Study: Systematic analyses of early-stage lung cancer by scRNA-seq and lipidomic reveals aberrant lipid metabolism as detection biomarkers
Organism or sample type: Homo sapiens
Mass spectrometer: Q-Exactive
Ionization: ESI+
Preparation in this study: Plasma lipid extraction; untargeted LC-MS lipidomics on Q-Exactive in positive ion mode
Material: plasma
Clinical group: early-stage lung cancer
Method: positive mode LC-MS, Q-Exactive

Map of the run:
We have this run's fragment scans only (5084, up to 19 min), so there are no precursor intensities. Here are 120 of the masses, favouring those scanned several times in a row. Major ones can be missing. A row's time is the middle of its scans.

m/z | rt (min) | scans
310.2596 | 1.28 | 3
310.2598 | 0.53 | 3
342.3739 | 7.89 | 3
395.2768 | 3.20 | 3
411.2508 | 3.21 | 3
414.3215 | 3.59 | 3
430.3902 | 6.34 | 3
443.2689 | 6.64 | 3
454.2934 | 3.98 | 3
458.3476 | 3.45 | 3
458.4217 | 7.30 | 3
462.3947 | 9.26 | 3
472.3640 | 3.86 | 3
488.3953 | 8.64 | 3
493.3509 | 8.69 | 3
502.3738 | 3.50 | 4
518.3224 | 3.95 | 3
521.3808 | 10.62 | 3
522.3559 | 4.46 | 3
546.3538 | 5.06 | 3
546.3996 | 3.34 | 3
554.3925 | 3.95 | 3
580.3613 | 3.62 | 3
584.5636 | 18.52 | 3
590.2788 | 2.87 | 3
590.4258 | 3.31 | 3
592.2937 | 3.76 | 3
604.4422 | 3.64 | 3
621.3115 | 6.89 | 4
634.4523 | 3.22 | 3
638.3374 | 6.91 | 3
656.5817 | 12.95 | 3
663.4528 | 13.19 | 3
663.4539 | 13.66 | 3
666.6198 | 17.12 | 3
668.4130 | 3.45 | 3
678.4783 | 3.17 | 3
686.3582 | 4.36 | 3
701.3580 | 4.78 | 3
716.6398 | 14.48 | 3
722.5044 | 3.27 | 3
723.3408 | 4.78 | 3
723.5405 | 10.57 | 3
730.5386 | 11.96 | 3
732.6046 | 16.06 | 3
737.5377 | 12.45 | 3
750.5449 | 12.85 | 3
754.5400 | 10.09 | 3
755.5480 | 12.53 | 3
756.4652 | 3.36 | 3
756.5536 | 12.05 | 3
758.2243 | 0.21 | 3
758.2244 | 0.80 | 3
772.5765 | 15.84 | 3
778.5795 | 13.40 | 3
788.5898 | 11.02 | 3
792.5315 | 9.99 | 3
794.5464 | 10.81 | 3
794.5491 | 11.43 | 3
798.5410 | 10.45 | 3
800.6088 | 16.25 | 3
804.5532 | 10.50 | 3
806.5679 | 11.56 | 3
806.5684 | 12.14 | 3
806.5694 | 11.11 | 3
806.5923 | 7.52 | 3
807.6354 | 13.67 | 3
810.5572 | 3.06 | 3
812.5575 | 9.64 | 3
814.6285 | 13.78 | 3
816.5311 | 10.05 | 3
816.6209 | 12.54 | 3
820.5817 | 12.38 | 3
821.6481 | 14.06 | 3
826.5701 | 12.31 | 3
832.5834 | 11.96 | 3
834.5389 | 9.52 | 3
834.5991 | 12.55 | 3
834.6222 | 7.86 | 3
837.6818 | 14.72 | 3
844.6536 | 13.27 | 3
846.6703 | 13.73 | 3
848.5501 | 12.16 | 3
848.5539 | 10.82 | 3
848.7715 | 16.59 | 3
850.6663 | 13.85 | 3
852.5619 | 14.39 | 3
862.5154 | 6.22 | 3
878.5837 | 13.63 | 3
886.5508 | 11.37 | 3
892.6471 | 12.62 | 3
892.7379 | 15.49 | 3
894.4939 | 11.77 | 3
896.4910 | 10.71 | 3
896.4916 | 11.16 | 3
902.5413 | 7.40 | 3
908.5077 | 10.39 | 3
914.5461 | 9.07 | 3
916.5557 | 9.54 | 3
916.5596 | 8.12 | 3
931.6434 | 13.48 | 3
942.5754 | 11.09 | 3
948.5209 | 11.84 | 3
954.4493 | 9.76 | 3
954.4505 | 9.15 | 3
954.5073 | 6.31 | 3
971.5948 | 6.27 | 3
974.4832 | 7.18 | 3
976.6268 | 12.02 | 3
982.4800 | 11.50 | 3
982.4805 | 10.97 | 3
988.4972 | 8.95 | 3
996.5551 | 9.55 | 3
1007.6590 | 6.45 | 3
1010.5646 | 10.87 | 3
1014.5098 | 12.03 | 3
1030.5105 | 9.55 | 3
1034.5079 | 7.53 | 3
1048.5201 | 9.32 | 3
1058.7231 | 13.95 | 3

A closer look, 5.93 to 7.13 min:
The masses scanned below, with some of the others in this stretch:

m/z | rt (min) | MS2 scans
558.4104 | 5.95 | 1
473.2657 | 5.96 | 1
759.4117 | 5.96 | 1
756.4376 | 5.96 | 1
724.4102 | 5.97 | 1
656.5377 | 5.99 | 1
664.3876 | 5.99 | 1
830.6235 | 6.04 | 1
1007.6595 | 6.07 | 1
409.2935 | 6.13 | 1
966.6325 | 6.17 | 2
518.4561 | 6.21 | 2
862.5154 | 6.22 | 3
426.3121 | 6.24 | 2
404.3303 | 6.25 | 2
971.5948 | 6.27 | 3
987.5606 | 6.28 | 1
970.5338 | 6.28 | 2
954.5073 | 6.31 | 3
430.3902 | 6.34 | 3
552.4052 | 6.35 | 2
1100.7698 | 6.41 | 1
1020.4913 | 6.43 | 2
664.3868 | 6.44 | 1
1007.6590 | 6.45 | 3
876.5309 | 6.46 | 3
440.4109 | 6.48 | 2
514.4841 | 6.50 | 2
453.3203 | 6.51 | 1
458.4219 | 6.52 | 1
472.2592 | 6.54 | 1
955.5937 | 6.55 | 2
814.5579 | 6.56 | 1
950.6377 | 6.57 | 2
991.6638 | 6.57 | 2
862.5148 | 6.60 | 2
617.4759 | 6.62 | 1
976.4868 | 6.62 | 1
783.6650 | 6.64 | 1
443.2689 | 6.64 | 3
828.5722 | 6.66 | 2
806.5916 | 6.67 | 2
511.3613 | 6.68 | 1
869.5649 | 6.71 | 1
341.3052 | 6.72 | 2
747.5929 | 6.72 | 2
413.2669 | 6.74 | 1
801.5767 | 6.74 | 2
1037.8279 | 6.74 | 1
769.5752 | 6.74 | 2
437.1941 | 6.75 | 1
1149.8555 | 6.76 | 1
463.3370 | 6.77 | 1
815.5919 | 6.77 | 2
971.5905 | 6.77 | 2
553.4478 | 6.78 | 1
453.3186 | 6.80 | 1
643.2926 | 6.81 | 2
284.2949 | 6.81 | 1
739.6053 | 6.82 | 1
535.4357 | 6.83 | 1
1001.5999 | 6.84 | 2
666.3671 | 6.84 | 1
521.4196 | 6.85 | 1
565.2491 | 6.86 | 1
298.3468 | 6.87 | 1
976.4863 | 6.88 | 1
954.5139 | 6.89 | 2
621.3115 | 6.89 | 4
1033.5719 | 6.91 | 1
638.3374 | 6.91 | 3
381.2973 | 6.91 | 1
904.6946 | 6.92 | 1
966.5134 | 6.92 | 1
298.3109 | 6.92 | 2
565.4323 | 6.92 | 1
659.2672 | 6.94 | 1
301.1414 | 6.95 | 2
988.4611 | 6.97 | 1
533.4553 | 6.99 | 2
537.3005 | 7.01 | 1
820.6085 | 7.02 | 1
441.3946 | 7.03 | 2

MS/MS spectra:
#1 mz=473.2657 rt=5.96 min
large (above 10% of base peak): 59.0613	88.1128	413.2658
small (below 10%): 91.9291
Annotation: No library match. Ranked ion formulas (unconfirmed): C26H37N2O6+, score 0.23. Small ions: 88.1128 C5H14N+, 59.0613 C2H7N2+.

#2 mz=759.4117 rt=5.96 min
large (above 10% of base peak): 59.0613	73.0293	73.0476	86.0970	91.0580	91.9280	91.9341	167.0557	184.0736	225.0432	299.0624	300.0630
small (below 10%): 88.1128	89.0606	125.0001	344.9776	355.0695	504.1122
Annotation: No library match. Formula: undetermined. Small ions: 89.0606 C4H9O2+, 88.1128 C5H14N+, 86.0970 C5H12N+, 73.0293 C3H5O2+, 59.0613 C2H7N2+.

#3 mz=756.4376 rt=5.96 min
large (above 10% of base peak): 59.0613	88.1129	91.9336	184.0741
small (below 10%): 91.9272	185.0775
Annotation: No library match. Formula: undetermined. Small ions: 88.1129 C5H14N+, 59.0613 C2H7N2+.

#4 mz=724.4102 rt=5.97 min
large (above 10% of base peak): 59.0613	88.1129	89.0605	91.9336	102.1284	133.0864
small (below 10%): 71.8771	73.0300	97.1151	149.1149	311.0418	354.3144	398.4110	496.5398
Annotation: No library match. Formula: undetermined. Small ions: 102.1284 C6H16N+, 89.0605 C4H9O2+, 88.1129 C5H14N+, 73.0300 C3H5O2+, 59.0613 C2H7N2+. Possible markers: 89.0605 (polyethylene glycol unit).

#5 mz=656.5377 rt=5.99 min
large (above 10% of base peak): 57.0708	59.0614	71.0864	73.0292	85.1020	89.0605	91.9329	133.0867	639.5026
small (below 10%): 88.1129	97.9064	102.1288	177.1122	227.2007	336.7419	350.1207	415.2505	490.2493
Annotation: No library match. Formula: undetermined. Small ions: 89.0605 C4H9O2+, 73.0292 C3H5O2+, 71.0864 C5H11+, 59.0614 C2H7N2+, 57.0708 C4H9+. Possible markers: 89.0605 (polyethylene glycol unit).

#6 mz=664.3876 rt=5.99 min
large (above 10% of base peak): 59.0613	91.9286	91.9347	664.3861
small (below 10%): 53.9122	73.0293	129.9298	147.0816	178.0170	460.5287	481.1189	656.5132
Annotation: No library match. Formula: undetermined. Small ions: 73.0293 C3H5O2+, 59.0613 C2H7N2+.

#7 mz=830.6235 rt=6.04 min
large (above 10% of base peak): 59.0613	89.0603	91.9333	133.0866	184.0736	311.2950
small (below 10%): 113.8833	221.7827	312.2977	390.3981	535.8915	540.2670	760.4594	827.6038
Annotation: [M+NH4]+ of C42H84O14; a weak lead is CCCCCCCCCCCCCCCCCC(=O)OCCOCCOCCOCCOCCOCCOCCOCCOCCOCCOCCOCCO or something close to it. A better scan would help confirm this. Estimated probability 0.51.

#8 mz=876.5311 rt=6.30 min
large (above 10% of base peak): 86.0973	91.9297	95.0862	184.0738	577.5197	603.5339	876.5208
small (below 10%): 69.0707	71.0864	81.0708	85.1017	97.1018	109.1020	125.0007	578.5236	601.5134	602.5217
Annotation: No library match. Formula: undetermined. Small ions: 95.0862 C7H11+, 86.0973 C5H12N+.

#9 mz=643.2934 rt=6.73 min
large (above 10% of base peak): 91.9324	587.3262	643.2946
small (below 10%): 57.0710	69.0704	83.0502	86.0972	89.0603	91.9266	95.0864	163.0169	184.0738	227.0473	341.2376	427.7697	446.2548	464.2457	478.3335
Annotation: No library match. Formula: undetermined. Small ions: 95.0864 C7H11+, 89.0603 C4H9O2+, 86.0972 C5H12N+, 69.0704 C5H9+, 57.0710 C4H9+.

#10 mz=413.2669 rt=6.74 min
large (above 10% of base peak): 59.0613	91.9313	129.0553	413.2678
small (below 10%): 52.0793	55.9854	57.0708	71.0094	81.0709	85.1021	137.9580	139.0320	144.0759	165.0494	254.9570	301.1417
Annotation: Ion formula C24H38NaO4+; adduct and structure open. A better scan would help confirm this.

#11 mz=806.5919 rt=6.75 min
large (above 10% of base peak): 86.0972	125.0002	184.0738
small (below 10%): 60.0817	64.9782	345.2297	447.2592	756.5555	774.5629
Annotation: A weak lead: PC 35:1;O2, C43H84NO10P, [M+H]+. A better scan would help confirm this. Estimated probability 0.52.

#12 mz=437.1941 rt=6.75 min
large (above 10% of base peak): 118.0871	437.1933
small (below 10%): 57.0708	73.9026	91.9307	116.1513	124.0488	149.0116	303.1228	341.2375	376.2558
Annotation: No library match. Formula: undetermined. Small ions: 118.0871 C5H12NO2+, 57.0708 C4H9+.

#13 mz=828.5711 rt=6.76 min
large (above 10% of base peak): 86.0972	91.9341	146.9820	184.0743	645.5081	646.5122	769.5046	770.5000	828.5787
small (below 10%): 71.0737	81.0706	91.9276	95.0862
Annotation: Appears at about the same time as scan 11, and together they fit one molecule, C43H84NO10P, as [M+H]+ there and [M+Na]+ here. A weak lead: PC 35:1;O2, C43H84NO10P, [M+Na]+. Estimated probability 0.58.

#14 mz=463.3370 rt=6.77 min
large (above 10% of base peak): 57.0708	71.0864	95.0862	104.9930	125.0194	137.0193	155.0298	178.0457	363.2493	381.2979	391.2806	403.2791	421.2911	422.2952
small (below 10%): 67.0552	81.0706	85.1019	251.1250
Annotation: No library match. Ranked ion formulas (unconfirmed): C25H52O3PS+, score 0.34. Mass differences fit C3H6 to 421.2911. Small ions: 95.0862 C7H11+, 85.1019 C6H13+, 81.0706 C6H9+, 71.0864 C5H11+, 57.0708 C4H9+.

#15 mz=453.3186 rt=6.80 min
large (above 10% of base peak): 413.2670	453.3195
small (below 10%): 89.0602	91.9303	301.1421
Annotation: Tentative composition C24H46NaO6+. A better scan would help confirm this.

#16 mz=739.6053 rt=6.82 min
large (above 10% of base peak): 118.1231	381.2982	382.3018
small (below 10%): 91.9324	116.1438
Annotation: Tentative composition C42H84NaO8+. Estimated probability 0.84.

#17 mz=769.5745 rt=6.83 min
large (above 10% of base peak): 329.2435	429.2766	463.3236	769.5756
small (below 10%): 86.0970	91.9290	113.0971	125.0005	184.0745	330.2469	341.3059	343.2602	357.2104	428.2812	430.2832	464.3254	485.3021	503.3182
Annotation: A weak lead: PA 39:0, C42H83O8P, [M+Na]+. Another ion of the same compound would help confirm this. Estimated probability 0.55.

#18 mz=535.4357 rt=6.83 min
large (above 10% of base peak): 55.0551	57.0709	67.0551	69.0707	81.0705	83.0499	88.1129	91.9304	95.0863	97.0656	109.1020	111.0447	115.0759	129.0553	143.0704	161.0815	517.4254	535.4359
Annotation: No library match. Formula: undetermined. Mass differences fit H2O to 517.4254. Small ions: 95.0863 C7H11+, 88.1129 C5H14N+, 81.0705 C6H9+, 69.0707 C5H9+, 67.0551 C5H7+.

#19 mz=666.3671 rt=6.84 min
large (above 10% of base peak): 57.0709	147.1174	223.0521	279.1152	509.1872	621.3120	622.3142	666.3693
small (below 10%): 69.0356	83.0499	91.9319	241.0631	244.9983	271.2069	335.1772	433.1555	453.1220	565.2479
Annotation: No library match. Formula: undetermined. Mass differences fit C2H7N to 621.3120. Small ions: 147.1174 C11H15+, 57.0709 C4H9+.

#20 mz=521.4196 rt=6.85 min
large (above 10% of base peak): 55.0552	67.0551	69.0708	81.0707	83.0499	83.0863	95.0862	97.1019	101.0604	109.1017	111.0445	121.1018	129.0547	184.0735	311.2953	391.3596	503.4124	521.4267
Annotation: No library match. Formula: undetermined. Mass differences fit H2O to 503.4124. Small ions: 97.1019 C7H13+, 95.0862 C7H11+, 83.0863 C6H11+, 81.0707 C6H9+, 69.0708 C5H9+.

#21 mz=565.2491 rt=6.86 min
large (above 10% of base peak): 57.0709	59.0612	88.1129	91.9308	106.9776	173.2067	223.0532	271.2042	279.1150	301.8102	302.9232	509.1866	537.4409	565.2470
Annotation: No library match. Formula: undetermined. Mass differences fit C4H8 to 509.1866. Small ions: 88.1129 C5H14N+, 59.0612 C2H7N2+, 57.0709 C4H9+.

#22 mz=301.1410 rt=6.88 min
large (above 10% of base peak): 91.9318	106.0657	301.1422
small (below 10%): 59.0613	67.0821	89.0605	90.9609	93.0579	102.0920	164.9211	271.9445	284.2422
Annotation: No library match. Formula: undetermined. Small ions: 106.0657 C7H8N+, 89.0605 C4H9O2+, 59.0613 C2H7N2+. Possible markers: 89.0605 (polyethylene glycol unit).

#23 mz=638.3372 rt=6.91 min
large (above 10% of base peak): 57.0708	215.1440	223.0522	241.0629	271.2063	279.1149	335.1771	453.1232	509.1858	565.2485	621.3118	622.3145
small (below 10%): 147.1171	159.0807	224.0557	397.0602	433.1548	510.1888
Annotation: [M+NH4]+ of C33H50O7P2; best candidate, uncertain: CC(C)(C)c1ccc(OP2OCC3(CO2)COP(=O)(Oc2ccc(C(C)(C)C)cc2C(C)(C)C)OC3)c(C(C)(C)C)c1. Estimated probability 0.55.
Candidates for C33H50O7P2 [M+NH4]+, with the chance of each: 0.55 CC(C)(C)c1ccc(OP2OCC3(CO2)COP(=O)(Oc2ccc(C(C)(C)C)cc2C(C)(C)C)OC3)c(C(C)(C)C)c1; 0.45 something else

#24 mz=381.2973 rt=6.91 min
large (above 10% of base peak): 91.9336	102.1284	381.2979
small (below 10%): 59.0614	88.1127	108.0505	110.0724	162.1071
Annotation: Ion formula C21H42NaO4+; adduct and structure open. Another ion of the same compound would help confirm this.

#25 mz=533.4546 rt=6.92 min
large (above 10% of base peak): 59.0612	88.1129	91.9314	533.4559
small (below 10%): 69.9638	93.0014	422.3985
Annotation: Ion formula C32H62NaO4+; adduct and structure open. Another ion of the same compound would help confirm this. Some main peaks are unassigned, so the spectrum may be mixed.

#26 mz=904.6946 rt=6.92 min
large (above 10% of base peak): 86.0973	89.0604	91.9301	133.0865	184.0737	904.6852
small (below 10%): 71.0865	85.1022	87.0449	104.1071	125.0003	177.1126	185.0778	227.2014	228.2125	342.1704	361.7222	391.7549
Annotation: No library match. Formula: undetermined. Small ions: 89.0604 C4H9O2+, 87.0449 C4H7O2+, 86.0973 C5H12N+, 71.0865 C5H11+. Possible markers: 89.0604 (polyethylene glycol unit).

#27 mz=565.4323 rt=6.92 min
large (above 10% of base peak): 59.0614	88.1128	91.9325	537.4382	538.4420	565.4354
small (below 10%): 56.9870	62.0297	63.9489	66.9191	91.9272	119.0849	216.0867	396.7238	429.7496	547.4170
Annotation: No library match. Formula: undetermined. Mass differences fit CO to 537.4382. Small ions: 88.1128 C5H14N+, 59.0614 C2H7N2+.

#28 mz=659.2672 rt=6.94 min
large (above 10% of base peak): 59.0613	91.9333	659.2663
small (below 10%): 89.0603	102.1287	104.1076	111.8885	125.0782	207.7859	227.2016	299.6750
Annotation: Appears at about the same time as scan 23, and the two masses fit one molecule, C33H50O7P2, as [M+NH4]+ there and [M+K]+ here. The ion is then C33H50KO7P2+.

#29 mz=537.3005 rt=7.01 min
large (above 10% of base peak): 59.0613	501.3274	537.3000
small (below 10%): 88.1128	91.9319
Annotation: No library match. Formula: undetermined. Mass differences fit HCl to 501.3274. Small ions: 88.1128 C5H14N+, 59.0613 C2H7N2+.

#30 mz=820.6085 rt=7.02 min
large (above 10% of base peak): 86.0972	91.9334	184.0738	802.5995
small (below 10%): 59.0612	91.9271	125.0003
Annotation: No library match. Formula: undetermined. Mass differences fit H2O to 802.5995. Small ions: 86.0972 C5H12N+.

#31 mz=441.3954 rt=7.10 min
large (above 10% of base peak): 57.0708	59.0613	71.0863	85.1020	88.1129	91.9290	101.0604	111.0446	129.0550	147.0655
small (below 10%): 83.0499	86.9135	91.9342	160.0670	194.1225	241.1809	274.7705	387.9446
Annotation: Likely formula C27H52O4 ([M+H]+, ion C27H53O4+). Estimated probability 0.90.
Candidates for C27H52O4 [M+H]+, with the chance of each: 0.14 CCCCCCCCCCCCCOC(=O)CCCCC(=O)OCCCCCCCC (in silico); 0.86 something else

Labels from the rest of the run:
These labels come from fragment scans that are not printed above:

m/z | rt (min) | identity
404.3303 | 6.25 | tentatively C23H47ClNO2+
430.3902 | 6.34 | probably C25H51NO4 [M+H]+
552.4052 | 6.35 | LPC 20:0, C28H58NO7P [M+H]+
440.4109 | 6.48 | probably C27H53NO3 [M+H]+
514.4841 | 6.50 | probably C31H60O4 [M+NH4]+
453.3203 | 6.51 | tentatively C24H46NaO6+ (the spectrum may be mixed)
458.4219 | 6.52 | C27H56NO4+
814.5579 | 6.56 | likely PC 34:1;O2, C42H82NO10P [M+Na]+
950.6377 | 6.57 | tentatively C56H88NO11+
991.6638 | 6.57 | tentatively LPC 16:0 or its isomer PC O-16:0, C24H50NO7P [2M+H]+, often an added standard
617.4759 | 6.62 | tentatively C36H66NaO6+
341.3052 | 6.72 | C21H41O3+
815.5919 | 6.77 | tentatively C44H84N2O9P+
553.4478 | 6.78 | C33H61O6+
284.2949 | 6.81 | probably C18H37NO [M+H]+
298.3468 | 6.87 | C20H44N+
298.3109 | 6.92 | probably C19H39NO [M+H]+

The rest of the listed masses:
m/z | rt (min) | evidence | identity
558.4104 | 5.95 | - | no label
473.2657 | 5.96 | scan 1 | no label
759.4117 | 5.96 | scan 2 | no label
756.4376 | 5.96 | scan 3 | no label
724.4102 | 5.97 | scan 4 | no label
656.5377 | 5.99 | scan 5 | no label
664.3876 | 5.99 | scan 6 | no label
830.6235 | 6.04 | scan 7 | tentatively CCCCCCCCCCCCCCCCCC(=O)OCCOCCOCCOCCOCCOCCOCCOCCOCCOCCOCCOCCO or an isomer, C42H84O14 [M+NH4]+, usually a lab contaminant
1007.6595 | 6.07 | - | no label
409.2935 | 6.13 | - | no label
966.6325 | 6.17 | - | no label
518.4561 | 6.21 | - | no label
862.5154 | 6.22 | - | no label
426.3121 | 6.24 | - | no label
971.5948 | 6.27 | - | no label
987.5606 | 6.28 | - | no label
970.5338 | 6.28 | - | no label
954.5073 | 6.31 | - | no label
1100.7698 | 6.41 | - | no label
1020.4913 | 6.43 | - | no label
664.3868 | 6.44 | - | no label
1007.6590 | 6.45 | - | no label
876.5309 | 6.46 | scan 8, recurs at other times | no label (perhaps background, or a peak's tail)
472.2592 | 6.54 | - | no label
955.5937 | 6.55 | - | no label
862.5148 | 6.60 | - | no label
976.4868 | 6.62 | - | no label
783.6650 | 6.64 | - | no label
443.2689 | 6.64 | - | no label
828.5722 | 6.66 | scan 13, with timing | probably [M+Na]+ of the molecule that gives 806.5916 (tentatively PC 35:1;O2)
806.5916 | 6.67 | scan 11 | tentatively PC 35:1;O2, C43H84NO10P [M+H]+
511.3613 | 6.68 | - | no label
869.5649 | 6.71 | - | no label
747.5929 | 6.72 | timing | probably [M+H]+ of the molecule that gives 769.5752 (tentatively PA 39:0)
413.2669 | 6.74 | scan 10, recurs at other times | probably C24H38NaO4+ (perhaps background, or a peak's tail)
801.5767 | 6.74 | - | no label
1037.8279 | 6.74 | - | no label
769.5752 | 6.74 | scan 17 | tentatively PA 39:0, C42H83O8P [M+Na]+
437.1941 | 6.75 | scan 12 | no label
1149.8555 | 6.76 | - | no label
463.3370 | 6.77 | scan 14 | no label
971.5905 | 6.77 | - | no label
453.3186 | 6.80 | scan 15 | tentatively C24H46NaO6+
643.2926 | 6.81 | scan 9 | no label
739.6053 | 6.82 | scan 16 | tentatively C42H84NaO8+
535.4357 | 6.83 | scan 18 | no label
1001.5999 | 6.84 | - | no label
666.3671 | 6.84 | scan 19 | no label
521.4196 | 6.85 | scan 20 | no label
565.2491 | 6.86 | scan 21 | no label
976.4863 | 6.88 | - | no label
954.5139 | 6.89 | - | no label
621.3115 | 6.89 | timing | probably [M+H]+ of the molecule that gives 638.3374 (C33H50O7P2), usually a lab contaminant
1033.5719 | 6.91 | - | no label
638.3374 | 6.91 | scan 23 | tentatively CC(C)(C)c1ccc(OP2OCC3(CO2)COP(=O)(Oc2ccc(C(C)(C)C)cc2C(C)(C)C)OC3)c(C(C)(C)C)c1, C33H50O7P2 [M+NH4]+, usually a lab contaminant
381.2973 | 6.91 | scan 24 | probably C21H42NaO4+
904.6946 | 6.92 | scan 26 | no label
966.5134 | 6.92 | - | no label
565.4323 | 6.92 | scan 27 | no label
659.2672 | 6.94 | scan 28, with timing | probably [M+K]+ of the molecule that gives 638.3374 (C33H50O7P2), usually a lab contaminant
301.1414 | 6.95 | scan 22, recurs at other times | no label (perhaps background, or a peak's tail)
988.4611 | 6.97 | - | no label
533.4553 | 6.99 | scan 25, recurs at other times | probably C32H62NaO4+ (the spectrum may be mixed) (perhaps background, or a peak's tail)
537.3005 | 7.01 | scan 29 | no label
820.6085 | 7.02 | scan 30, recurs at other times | no label (perhaps background, or a peak's tail)
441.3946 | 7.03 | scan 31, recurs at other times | probably C27H52O4 [M+H]+ (perhaps background, or a peak's tail)

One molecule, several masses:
- At 6.67 min, 2 masses probably come from one molecule, tentatively PC 35:1;O2 (C43H84NO10P): 806.5916 [M+H]+ and 828.5722 [M+Na]+.
- At 6.74 min, 2 masses probably come from one molecule, tentatively PA 39:0 (C42H83O8P): 769.5752 [M+Na]+ and 747.5929 [M+H]+.
- At 6.91 min, 3 masses probably come from one molecule, tentatively CC(C)(C)c1ccc(OP2OCC3(CO2)COP(=O)(Oc2ccc(C(C)(C)C)cc2C(C)(C)C)OC3)c(C(C)(C)C)c1 (C33H50O7P2), usually a lab contaminant: 638.3374 [M+NH4]+, 621.3115 [M+H]+ and 659.2672 [M+K]+.